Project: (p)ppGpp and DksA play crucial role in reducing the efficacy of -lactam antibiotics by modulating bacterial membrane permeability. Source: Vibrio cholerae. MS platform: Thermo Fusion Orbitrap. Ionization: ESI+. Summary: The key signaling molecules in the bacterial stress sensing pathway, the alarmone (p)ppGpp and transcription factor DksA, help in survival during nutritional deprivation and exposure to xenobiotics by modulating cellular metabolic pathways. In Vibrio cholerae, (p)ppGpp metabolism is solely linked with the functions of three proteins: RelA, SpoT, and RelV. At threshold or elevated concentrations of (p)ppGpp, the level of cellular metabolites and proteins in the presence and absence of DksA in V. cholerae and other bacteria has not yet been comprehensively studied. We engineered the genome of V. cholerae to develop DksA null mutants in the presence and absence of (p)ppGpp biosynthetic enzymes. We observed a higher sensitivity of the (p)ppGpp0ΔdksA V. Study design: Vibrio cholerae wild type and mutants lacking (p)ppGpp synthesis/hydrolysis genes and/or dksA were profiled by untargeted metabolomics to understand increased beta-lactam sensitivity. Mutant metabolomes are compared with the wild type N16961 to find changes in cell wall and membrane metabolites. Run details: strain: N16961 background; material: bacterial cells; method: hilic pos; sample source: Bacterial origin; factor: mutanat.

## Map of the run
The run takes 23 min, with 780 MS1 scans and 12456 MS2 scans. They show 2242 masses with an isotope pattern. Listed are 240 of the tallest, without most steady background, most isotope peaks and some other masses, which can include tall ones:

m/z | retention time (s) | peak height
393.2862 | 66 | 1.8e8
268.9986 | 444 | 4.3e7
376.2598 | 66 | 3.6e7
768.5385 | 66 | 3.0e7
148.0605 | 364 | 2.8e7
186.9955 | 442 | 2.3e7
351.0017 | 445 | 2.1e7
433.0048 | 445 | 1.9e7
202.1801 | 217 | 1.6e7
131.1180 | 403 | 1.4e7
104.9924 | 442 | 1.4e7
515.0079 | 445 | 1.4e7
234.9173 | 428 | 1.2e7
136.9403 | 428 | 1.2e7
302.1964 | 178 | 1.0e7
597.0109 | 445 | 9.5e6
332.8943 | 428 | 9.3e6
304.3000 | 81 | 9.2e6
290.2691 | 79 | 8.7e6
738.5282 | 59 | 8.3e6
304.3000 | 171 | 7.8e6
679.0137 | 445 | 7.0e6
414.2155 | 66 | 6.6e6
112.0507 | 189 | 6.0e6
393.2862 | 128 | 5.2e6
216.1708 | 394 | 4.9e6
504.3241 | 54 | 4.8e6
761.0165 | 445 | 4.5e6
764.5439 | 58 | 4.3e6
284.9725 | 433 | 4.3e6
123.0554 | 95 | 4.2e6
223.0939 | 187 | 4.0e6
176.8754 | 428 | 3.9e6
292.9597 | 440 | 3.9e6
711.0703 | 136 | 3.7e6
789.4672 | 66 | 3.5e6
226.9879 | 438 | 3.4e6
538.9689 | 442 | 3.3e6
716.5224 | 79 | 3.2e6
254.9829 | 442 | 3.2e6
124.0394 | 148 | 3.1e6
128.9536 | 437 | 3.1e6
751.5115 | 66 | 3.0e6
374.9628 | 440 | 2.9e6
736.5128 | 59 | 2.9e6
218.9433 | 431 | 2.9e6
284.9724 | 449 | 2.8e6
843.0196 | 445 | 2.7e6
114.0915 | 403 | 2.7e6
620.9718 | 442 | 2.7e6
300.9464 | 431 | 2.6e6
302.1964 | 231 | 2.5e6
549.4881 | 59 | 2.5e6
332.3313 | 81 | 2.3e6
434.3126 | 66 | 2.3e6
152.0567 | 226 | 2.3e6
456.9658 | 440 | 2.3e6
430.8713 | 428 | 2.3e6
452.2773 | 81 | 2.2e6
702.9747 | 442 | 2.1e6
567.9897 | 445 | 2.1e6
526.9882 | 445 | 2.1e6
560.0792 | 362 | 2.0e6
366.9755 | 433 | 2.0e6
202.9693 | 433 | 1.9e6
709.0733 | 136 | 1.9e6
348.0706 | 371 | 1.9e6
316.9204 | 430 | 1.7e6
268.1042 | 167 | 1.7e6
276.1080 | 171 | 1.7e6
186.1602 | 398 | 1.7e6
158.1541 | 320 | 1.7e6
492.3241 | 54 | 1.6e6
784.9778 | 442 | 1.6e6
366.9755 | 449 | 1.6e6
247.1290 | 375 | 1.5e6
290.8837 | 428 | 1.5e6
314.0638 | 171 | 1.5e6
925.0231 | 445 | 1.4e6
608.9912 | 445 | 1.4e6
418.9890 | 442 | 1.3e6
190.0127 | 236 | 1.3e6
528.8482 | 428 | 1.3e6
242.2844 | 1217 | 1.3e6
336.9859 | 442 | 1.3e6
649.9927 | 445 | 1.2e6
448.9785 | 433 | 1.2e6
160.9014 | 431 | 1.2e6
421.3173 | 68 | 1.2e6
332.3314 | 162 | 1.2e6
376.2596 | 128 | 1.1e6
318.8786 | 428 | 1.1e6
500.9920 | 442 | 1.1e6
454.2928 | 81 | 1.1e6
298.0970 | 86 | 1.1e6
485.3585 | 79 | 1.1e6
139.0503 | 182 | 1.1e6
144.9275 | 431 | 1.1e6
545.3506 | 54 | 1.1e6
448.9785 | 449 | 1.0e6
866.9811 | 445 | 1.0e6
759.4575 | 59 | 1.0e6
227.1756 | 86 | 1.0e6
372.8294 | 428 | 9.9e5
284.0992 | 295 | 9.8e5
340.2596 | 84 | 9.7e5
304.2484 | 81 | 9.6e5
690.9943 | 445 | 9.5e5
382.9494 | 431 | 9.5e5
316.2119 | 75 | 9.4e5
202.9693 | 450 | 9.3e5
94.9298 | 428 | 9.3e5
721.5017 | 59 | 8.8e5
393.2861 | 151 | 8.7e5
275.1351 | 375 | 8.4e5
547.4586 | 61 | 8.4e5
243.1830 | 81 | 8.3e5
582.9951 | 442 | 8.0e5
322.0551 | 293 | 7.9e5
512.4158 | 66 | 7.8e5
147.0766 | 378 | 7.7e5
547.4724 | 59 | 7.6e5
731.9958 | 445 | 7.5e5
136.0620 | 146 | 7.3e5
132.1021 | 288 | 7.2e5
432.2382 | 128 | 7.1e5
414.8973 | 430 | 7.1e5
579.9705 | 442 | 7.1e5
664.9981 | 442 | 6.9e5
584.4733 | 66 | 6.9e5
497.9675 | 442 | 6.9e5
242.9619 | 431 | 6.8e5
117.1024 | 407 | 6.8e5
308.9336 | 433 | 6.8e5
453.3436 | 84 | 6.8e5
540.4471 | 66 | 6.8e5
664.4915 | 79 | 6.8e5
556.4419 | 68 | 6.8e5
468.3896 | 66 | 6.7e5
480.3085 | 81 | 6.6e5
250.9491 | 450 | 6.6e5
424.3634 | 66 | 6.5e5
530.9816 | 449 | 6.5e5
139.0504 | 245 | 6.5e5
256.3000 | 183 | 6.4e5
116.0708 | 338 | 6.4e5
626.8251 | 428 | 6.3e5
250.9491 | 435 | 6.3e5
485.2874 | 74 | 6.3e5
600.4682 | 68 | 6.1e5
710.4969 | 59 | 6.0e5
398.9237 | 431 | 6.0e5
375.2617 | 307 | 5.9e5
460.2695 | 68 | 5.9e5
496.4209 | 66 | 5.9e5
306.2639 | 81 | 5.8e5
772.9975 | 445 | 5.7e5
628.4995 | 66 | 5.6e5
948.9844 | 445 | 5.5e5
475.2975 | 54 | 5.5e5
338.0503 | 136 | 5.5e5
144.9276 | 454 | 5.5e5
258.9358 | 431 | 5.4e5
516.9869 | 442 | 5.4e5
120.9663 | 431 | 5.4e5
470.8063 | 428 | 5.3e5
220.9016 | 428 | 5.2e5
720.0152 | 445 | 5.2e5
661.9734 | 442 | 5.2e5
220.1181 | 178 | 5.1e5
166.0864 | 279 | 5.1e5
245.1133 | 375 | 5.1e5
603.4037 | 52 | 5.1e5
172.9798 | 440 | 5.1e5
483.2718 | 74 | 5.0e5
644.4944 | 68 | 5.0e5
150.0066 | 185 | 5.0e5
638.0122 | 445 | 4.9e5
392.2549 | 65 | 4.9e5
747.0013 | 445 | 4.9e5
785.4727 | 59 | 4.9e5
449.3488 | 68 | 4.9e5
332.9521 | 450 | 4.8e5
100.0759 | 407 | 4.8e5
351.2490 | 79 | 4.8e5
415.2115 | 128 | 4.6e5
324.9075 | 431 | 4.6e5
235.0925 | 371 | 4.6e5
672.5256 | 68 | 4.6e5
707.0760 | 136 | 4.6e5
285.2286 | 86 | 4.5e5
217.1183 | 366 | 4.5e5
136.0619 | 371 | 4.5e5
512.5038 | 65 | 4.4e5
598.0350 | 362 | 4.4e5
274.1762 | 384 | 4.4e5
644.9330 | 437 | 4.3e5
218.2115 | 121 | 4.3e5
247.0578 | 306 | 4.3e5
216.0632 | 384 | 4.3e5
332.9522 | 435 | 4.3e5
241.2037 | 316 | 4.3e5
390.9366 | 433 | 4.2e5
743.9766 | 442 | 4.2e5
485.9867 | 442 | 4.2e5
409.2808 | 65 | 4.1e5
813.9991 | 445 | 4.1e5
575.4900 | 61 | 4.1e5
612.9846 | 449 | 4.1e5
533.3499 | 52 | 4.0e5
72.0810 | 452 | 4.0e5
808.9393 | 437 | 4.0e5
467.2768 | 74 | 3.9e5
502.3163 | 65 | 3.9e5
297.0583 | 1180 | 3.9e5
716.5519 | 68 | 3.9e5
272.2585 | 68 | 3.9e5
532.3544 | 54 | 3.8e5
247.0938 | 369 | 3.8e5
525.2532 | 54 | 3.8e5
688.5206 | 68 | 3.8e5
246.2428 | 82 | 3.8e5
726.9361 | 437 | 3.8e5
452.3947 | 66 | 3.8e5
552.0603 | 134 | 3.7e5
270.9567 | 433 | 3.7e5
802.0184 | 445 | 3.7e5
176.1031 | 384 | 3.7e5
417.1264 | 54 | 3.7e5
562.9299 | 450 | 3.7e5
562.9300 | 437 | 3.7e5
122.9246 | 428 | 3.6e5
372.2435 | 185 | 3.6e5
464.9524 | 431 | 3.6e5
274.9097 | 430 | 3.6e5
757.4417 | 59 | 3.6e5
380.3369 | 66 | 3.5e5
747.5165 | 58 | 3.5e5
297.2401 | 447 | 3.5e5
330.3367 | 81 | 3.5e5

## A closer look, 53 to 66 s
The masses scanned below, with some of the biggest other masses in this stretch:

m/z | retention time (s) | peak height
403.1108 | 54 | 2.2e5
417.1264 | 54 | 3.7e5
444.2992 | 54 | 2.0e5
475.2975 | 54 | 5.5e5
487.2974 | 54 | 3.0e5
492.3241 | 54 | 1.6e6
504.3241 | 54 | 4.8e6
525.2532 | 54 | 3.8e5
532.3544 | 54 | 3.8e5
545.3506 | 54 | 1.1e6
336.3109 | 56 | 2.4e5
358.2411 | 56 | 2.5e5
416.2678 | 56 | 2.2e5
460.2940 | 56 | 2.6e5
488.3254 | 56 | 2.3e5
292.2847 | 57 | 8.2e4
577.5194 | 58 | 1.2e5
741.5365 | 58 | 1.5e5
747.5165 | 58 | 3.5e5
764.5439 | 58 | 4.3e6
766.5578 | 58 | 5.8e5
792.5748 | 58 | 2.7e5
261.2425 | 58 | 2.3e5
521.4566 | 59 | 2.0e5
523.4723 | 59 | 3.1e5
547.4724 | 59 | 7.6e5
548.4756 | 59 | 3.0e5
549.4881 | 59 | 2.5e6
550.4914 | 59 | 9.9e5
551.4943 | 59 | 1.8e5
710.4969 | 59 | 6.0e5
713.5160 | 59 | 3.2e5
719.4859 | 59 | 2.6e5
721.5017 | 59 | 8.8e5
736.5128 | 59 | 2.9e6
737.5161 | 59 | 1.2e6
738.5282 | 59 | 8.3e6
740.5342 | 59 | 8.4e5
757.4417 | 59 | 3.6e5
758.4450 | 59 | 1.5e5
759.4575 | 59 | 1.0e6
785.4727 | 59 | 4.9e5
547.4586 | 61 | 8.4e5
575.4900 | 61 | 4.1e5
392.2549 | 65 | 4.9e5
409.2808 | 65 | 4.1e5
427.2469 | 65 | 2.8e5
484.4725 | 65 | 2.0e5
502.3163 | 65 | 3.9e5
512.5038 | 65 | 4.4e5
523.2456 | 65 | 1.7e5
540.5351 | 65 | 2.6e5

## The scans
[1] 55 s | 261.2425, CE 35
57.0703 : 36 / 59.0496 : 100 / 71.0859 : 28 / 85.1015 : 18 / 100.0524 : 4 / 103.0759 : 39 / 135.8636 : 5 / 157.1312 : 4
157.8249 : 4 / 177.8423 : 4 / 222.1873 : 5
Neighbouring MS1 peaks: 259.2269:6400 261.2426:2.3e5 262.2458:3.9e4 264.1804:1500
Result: C15H33O3+; most likely C15H32O3 as [M+H]+. No structure assigned. Confidence 0.96. Class: Organooxygen compounds.
Ranked candidates for C15H32O3 [M+H]+:
  0.45 1-[2-(2-methoxyethoxy)ethoxy]decane, CCCCCCCCCCOCCOCCOC
  0.55 none of these
Fragment ions:
  m/z 57.0703 C4H9+
  m/z 59.0496 C3H7O+
  m/z 71.0859 C5H11+ loss of C10H22O3
  m/z 85.1015 C6H13+ loss of C9H20O3
  m/z 103.0759 C5H11O2+ loss of C10H22O

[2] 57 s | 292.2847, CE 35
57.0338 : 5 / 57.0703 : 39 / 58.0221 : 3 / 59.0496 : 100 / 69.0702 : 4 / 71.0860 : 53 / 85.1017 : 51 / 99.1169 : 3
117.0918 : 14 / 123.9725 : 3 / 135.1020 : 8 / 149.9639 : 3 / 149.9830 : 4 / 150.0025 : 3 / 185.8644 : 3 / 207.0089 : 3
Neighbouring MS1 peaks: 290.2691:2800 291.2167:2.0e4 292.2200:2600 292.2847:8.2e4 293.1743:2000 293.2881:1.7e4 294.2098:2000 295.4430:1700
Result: C16H38NO3+; most likely C16H34O3 as [M+NH4]+. No structure assigned. Confidence 0.95.
Fragment ions:
  m/z 57.0338 C3H5O+
  m/z 57.0703 C4H9+
  m/z 59.0496 C3H7O+
  m/z 71.0860 C5H11+
  m/z 85.1017 C6H13+
  m/z 117.0918 C6H13O2+
  m/z 135.1020 C6H15O3+ loss of C10H23N

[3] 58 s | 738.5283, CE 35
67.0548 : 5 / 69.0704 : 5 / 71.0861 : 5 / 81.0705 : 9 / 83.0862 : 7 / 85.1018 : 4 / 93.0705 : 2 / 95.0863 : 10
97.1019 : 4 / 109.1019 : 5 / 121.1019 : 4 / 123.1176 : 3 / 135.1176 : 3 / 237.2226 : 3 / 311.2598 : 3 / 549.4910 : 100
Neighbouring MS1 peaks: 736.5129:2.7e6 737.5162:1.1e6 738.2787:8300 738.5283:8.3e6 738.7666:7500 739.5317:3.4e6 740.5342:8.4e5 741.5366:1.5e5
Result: Lipid: PG 32:1 (C38H73O10P, [M+NH4]+).
Fragment ions:
  m/z 67.0548 C5H7+
  m/z 69.0704 C5H9+
  m/z 71.0861 C5H11+
  m/z 81.0705 C6H9+
  m/z 83.0862 C6H11+
  m/z 95.0863 C7H11+
  m/z 97.1019 C7H13+
  m/z 109.1019 C8H13+
  m/z 549.4910 C35H65O4+

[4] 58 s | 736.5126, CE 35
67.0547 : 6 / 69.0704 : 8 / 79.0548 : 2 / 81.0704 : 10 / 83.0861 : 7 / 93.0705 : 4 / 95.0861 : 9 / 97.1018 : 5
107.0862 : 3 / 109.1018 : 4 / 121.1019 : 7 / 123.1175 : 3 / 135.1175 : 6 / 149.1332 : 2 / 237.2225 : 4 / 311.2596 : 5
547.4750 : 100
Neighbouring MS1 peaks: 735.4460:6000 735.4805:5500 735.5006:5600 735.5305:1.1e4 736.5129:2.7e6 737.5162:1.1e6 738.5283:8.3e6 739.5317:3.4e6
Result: PG 32:2, C38H71O10P, [M+NH4]+; phosphatidylglycerol (or its isomer BMP) by its class-specific fragments.
Fragment ions:
  m/z 67.0547 C5H7+
  m/z 69.0704 C5H9+
  m/z 81.0704 C6H9+
  m/z 83.0861 C6H11+
  m/z 93.0705 C7H9+
  m/z 95.0861 C7H11+
  m/z 97.1018 C7H13+
  m/z 121.1019 C9H13+
  m/z 135.1175 C10H15+
  m/z 237.2225 C16H29O+
  m/z 311.2596 C19H35O3+
  m/z 547.4750 C35H63O4+

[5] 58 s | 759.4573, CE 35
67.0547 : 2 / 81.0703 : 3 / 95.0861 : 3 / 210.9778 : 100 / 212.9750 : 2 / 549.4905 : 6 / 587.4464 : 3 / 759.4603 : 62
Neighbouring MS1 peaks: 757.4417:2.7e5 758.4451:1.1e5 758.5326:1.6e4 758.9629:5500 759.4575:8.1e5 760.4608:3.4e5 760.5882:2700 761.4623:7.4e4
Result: Appears at about the same time as scan 3, and the two masses fit one molecule, C38H73O10P, as [M+NH4]+ there and [M+K]+ here. So this ion is probably C38H73KO10P+.
Fragment ions:
  m/z 210.9778 C3H9KO6P+
  m/z 549.4905 C35H65O4+
  m/z 759.4603 C38H73KO10P+ (precursor)

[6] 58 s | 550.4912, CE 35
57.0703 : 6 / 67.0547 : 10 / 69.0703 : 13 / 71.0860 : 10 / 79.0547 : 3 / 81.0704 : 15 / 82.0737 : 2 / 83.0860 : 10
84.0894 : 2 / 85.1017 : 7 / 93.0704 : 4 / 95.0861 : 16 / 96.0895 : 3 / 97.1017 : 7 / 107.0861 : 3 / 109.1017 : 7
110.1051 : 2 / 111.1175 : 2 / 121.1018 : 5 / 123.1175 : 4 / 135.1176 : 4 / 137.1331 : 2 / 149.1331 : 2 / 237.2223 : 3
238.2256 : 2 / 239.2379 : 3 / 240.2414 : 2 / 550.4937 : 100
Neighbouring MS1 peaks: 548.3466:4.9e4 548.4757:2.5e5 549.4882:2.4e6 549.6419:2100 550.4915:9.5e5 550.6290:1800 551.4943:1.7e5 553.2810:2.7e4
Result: Ion formula probably C35H65O4+.

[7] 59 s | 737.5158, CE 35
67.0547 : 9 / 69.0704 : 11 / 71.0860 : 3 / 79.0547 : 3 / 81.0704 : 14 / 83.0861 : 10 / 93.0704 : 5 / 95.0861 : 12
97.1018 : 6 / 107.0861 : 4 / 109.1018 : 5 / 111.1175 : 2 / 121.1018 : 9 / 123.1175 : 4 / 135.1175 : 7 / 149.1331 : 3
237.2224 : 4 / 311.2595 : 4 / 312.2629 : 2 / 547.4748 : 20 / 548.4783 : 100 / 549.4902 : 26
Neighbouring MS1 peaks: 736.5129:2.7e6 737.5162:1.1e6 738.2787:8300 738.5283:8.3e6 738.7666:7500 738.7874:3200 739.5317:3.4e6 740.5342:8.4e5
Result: Ion formula C38H75NO10P+; adduct and structure open. The selected precursor is its M+1 isotope peak.

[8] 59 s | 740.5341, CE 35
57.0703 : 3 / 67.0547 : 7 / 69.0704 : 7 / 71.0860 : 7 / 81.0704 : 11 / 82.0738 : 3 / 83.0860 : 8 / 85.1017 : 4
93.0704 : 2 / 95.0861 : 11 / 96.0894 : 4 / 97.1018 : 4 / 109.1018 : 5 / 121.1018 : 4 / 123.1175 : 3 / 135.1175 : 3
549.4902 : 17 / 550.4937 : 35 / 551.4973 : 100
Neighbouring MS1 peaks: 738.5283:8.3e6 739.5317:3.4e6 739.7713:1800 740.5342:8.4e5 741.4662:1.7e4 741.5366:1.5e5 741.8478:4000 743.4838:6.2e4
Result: Ion formula probably C38H77NO10P+.

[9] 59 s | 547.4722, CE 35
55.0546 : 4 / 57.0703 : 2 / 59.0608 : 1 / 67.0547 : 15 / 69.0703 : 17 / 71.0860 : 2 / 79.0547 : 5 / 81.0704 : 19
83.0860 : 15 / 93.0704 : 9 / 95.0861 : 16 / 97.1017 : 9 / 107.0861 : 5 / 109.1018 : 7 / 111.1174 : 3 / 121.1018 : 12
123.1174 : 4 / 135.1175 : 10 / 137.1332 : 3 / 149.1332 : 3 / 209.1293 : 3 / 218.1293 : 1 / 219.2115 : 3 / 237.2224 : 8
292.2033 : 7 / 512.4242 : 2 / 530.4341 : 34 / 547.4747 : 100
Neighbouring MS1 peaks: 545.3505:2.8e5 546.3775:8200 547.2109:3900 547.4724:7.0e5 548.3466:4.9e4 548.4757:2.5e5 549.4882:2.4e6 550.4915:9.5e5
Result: Ion formula probably C35H63O4+. Confidence 0.70.
Fragment ions:
  m/z 55.0546 C4H7+
  m/z 57.0703 C4H9+
  m/z 67.0547 C5H7+
  m/z 69.0703 C5H9+
  m/z 71.0860 C5H11+
  m/z 79.0547 C6H7+
  m/z 81.0704 C6H9+
  m/z 83.0860 C6H11+
  m/z 93.0704 C7H9+
  m/z 95.0861 C7H11+
  m/z 97.1017 C7H13+
  m/z 107.0861 C8H11+
  m/z 109.1018 C8H13+
  m/z 111.1174 C8H15+
  m/z 121.1018 C9H13+
  m/z 123.1174 C9H15+
  m/z 135.1175 C10H15+
  m/z 137.1332 C10H17+
  m/z 149.1332 C11H17+
  m/z 219.2115 C16H27+
  m/z 237.2224 C16H29O+
  m/z 547.4747 C35H63O4+ (precursor)

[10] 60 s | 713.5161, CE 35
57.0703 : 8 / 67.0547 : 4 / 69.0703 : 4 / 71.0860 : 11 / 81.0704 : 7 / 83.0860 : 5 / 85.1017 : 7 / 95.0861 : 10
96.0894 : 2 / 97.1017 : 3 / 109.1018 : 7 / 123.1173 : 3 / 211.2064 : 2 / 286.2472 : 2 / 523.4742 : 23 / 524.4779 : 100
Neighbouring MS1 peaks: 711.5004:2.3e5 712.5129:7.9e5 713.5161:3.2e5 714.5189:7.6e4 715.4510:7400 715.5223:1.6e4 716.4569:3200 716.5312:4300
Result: No confident match or formula.

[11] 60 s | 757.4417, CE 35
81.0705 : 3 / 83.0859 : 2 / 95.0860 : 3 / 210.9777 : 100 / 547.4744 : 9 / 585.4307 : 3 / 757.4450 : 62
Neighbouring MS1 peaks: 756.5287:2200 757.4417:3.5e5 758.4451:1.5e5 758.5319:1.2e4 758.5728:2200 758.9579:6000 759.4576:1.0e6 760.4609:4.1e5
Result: Appears at about the same time as scan 4, and together they fit one molecule, C38H71O10P, as [M+NH4]+ there and [M+K]+ here. So this ion is probably C38H71KO10P+.
Fragment ions:
  m/z 210.9777 C3H9KO6P+
  m/z 547.4744 C35H63O4+
  m/z 757.4450 C38H71KO10P+ (precursor)

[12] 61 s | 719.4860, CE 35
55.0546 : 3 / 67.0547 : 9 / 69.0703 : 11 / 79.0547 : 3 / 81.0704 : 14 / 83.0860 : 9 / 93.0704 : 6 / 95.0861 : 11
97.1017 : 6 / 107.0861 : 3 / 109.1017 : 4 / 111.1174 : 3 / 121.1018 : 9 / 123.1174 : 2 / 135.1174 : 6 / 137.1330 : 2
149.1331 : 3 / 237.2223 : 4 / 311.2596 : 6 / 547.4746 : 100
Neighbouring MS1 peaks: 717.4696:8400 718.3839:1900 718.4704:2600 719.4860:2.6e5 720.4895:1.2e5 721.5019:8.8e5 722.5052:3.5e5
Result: Appears at about the same time as scan 4, and the two masses fit one molecule, C38H71O10P, as [M+NH4]+ there and [M+H]+ here. The ion is then C38H72O10P+.
Fragment ions:
  m/z 67.0547 C5H7+
  m/z 69.0703 C5H9+
  m/z 81.0704 C6H9+
  m/z 83.0860 C6H11+
  m/z 93.0704 C7H9+
  m/z 95.0861 C7H11+
  m/z 97.1017 C7H13+
  m/z 109.1017 C8H13+
  m/z 121.1018 C9H13+
  m/z 135.1174 C10H15+
  m/z 237.2223 C16H29O+
  m/z 311.2596 C19H35O3+
  m/z 547.4746 C35H63O4+ loss of C3H9O6P

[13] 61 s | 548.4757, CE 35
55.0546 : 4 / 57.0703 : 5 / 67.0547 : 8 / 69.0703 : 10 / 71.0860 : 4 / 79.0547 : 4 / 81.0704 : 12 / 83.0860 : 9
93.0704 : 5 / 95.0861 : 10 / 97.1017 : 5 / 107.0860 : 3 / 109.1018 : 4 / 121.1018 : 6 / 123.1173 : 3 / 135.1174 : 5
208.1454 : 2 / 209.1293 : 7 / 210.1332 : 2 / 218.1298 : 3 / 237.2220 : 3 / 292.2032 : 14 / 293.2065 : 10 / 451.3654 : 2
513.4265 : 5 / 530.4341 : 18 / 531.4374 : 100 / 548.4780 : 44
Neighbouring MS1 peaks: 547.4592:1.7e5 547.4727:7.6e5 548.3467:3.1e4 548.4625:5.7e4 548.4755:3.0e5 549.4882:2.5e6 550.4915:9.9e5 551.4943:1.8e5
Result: Ion formula probably C35H63O4+. The selected precursor is its M+1 isotope peak.

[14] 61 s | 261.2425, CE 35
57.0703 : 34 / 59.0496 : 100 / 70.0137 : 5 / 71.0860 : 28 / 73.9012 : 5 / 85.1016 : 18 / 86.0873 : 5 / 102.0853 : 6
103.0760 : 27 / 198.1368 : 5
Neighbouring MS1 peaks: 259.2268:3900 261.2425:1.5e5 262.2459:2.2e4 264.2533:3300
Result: C15H33O3+; most likely C15H32O3 as [M+H]+. No structure assigned. Confidence 0.96. Class: Organooxygen compounds.
Ranked candidates for C15H32O3 [M+H]+:
  0.45 1-[2-(2-methoxyethoxy)ethoxy]decane, CCCCCCCCCCOCCOCCOC
  0.55 none of these
Fragment ions:
  m/z 57.0703 C4H9+
  m/z 59.0496 C3H7O+
  m/z 71.0860 C5H11+ loss of C10H22O3
  m/z 85.1016 C6H13+ loss of C9H20O3
  m/z 103.0760 C5H11O2+ loss of C10H22O

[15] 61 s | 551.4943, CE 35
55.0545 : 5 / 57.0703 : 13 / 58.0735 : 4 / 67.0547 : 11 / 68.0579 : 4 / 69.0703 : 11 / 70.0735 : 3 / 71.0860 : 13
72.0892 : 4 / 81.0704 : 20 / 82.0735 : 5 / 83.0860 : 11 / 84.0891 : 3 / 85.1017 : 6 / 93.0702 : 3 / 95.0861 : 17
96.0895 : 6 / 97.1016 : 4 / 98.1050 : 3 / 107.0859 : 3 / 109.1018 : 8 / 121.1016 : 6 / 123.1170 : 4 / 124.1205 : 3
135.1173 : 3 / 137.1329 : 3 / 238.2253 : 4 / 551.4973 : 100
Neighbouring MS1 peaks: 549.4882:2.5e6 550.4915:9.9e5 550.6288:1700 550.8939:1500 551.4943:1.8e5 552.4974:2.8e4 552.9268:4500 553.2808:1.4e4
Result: Ion formula probably C35H65O4+.

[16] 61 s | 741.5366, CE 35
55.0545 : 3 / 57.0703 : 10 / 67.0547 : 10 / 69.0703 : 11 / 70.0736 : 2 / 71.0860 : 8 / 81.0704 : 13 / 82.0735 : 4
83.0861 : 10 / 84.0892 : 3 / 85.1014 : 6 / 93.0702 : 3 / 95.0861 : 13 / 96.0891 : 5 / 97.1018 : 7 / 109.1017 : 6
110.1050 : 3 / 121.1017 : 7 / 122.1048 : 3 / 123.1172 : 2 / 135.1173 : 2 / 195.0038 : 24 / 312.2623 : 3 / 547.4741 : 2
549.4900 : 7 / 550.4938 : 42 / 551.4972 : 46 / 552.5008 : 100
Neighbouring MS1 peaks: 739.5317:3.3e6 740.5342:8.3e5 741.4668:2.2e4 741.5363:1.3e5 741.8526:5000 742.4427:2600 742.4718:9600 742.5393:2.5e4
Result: No confident match or formula.

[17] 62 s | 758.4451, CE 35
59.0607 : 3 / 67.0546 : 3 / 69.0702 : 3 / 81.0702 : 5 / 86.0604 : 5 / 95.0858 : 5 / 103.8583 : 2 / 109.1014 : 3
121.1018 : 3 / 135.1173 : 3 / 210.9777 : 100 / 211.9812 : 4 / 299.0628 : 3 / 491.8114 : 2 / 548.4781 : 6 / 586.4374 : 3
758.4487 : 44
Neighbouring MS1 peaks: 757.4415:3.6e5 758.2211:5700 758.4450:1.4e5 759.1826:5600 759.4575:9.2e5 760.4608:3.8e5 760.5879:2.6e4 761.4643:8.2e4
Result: Unassigned.

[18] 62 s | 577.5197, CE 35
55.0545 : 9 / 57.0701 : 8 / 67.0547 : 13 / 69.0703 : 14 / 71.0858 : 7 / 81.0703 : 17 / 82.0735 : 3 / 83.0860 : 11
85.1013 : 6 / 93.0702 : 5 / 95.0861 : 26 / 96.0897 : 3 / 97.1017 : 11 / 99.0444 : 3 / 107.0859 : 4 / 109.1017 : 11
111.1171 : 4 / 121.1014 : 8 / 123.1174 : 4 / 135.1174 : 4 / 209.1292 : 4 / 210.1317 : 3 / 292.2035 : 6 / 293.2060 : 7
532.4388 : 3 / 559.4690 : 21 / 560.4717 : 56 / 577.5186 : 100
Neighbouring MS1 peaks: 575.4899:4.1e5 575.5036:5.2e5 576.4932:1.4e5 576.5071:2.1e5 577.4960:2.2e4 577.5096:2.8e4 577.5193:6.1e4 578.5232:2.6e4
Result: Ion formula probably C37H69O4+. Confidence 0.79. Class: Glycerolipids.
Fragment ions:
  m/z 55.0545 C4H7+
  m/z 57.0701 C4H9+
  m/z 67.0547 C5H7+
  m/z 69.0703 C5H9+
  m/z 71.0858 C5H11+
  m/z 81.0703 C6H9+
  m/z 83.0860 C6H11+
  m/z 85.1013 C6H13+
  m/z 93.0702 C7H9+
  m/z 95.0861 C7H11+
  m/z 97.1017 C7H13+
  m/z 99.0444 C5H7O2+
  m/z 107.0859 C8H11+
  m/z 109.1017 C8H13+
  m/z 111.1171 C8H15+
  m/z 121.1014 C9H13+
  m/z 123.1174 C9H15+
  m/z 135.1174 C10H15+
  m/z 292.2035 C18H28O3+•
  m/z 577.5186 C37H69O4+ (precursor)

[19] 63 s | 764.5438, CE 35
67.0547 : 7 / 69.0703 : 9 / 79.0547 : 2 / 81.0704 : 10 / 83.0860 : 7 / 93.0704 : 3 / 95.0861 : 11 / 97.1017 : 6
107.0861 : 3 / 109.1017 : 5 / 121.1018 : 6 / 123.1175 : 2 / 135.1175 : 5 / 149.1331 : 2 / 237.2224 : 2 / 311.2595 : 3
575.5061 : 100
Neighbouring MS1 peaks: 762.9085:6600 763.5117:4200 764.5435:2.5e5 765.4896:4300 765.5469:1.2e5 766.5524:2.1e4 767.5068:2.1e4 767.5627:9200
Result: Fragments are those of a phosphatidylglycerol (or its isomer BMP). Mass fits PG 34:2, C40H75O10P, as [M+NH4]+.
Fragment ions:
  m/z 67.0547 C5H7+
  m/z 69.0703 C5H9+
  m/z 81.0704 C6H9+
  m/z 83.0860 C6H11+
  m/z 95.0861 C7H11+
  m/z 97.1017 C7H13+
  m/z 109.1017 C8H13+
  m/z 121.1018 C9H13+
  m/z 135.1175 C10H15+
  m/z 575.5061 C37H67O4+

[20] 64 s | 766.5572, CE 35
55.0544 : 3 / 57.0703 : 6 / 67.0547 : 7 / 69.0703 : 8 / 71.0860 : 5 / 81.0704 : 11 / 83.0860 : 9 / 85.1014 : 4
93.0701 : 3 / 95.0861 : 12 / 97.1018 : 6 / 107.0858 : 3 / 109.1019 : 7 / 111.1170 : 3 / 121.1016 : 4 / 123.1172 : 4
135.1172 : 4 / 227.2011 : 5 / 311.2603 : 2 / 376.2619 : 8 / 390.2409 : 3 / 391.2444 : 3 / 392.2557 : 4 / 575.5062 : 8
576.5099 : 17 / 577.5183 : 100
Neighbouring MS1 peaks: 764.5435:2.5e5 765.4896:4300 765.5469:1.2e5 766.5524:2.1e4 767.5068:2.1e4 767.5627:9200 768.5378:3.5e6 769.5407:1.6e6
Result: phosphatidylglycerol (or its isomer BMP); PG 34:1; C40H77O10P; [M+NH4]+. Only the total of carbons and double bonds is known.
Fragment ions:
  m/z 57.0703 C4H9+
  m/z 67.0547 C5H7+
  m/z 69.0703 C5H9+
  m/z 71.0860 C5H11+
  m/z 81.0704 C6H9+
  m/z 83.0860 C6H11+
  m/z 85.1014 C6H13+
  m/z 95.0861 C7H11+
  m/z 97.1018 C7H13+
  m/z 109.1019 C8H13+
  m/z 121.1016 C9H13+
  m/z 227.2011 C14H27O2+
  m/z 376.2619 C19H39NO4P+
  m/z 575.5062 C37H67O4+

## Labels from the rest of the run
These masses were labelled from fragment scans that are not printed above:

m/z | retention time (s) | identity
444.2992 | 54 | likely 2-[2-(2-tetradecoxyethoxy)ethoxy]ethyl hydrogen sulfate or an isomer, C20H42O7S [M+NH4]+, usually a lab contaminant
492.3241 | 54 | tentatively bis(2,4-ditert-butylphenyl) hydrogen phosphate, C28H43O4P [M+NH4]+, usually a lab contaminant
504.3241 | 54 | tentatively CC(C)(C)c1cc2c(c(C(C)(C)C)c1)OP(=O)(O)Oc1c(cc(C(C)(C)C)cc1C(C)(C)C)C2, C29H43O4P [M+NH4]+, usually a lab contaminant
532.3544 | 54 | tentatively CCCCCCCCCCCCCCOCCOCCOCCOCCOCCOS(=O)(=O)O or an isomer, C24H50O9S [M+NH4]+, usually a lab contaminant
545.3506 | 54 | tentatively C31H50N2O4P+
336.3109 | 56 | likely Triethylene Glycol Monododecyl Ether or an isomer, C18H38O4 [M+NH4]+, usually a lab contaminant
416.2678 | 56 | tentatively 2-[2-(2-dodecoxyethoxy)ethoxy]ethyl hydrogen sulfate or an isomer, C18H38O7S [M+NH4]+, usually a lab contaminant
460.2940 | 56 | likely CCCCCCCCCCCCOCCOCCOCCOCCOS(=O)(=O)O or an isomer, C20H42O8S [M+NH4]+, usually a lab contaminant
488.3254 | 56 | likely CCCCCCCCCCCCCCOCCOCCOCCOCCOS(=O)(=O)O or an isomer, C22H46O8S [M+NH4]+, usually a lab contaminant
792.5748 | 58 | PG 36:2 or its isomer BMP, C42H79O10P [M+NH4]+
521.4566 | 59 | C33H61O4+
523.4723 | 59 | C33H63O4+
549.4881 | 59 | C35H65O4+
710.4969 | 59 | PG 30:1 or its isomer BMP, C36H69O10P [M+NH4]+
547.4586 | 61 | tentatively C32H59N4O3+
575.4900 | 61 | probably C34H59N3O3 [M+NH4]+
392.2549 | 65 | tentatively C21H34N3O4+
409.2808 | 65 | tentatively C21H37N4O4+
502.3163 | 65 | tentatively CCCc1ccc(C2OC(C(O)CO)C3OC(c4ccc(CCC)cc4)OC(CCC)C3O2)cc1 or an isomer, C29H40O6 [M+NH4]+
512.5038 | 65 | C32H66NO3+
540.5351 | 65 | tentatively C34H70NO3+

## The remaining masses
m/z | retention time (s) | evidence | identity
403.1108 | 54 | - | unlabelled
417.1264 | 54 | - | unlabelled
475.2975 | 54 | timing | probably [M+H]+ of the molecule that gives 492.3241 (C28H43O4P), usually a lab contaminant
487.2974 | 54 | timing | probably [M+H]+ of the molecule that gives 504.3241 (C29H43O4P), usually a lab contaminant
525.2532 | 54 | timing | probably [M+K]+ of the molecule that gives 504.3241 (C29H43O4P), usually a lab contaminant
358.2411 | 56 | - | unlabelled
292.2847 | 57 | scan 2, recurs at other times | probably C16H34O3 [M+NH4]+ (perhaps background, or a peak's tail)
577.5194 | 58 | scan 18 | tentatively C37H69O4+
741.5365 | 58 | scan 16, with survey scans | probably an isotope peak of 738.5282
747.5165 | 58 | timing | probably [M+H]+ of the molecule that gives 764.5439 (PG 34:2 or its isomer BMP)
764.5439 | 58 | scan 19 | PG 34:2 or its isomer BMP, C40H75O10P [M+NH4]+
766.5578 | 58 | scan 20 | PG 34:1 or its isomer BMP, C40H77O10P [M+NH4]+
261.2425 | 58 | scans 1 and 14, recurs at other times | probably C15H32O3 [M+H]+ (perhaps background, or a peak's tail)
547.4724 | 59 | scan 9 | tentatively C35H63O4+
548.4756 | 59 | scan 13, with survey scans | probably an isotope peak of 547.4586
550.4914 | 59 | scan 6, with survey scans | probably an isotope peak of 549.4881
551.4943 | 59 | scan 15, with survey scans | probably an isotope peak of 549.4881
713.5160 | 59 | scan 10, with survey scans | probably an isotope peak of 712.5128
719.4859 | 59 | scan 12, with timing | probably [M+H]+ of the molecule that gives 736.5128 (PG 32:2 or its isomer BMP)
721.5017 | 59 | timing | probably [M+H]+ of the molecule that gives 738.5282 (PG 32:1 or its isomer BMP)
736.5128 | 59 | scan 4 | PG 32:2 or its isomer BMP, C38H71O10P [M+NH4]+
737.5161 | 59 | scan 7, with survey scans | probably an isotope peak of 736.5128
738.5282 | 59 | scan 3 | PG 32:1 or its isomer BMP, C38H73O10P [M+NH4]+
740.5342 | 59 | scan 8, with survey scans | probably an isotope peak of 738.5282
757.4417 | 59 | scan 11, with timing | probably [M+K]+ of the molecule that gives 736.5128 (PG 32:2 or its isomer BMP)
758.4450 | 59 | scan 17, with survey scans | probably an isotope peak of 757.4417
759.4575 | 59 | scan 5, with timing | probably [M+K]+ of the molecule that gives 738.5282 (PG 32:1 or its isomer BMP)
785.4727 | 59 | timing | probably [M+K]+ of the molecule that gives 764.5439 (PG 34:2 or its isomer BMP)
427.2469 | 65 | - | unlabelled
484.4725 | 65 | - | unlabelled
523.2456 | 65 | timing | probably [M+K]+ of the molecule that gives 502.3163 (C29H40O6)

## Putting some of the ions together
- At 54 s, 3 masses probably come from one molecule, tentatively CC(C)(C)c1cc2c(c(C(C)(C)C)c1)OP(=O)(O)Oc1c(cc(C(C)(C)C)cc1C(C)(C)C)C2 (C29H43O4P), usually a lab contaminant: 504.3241 [M+NH4]+, 487.2974 [M+H]+ and 525.2532 [M+K]+.
- At 54 s, 2 masses probably come from one molecule, tentatively bis(2,4-ditert-butylphenyl) hydrogen phosphate (C28H43O4P), usually a lab contaminant: 492.3241 [M+NH4]+ and 475.2975 [M+H]+.
- At 58 s, 3 masses probably come from one molecule, PG 34:2 or its isomer BMP (C40H75O10P): 764.5439 [M+NH4]+, 747.5165 [M+H]+ and 785.4727 [M+K]+.
- At 59 s, 3 masses probably come from one molecule, PG 32:1 or its isomer BMP (C38H73O10P): 738.5282 [M+NH4]+, 721.5017 [M+H]+ and 759.4575 [M+K]+.
- At 59 s, 3 masses probably come from one molecule, PG 32:2 or its isomer BMP (C38H71O10P): 736.5128 [M+NH4]+, 719.4859 [M+H]+ and 757.4417 [M+K]+.
- At 65 s, 2 masses probably come from one molecule, tentatively CCCc1ccc(C2OC(C(O)CO)C3OC(c4ccc(CCC)cc4)OC(CCC)C3O2)cc1 or an isomer (C29H40O6): 502.3163 [M+NH4]+ and 523.2456 [M+K]+.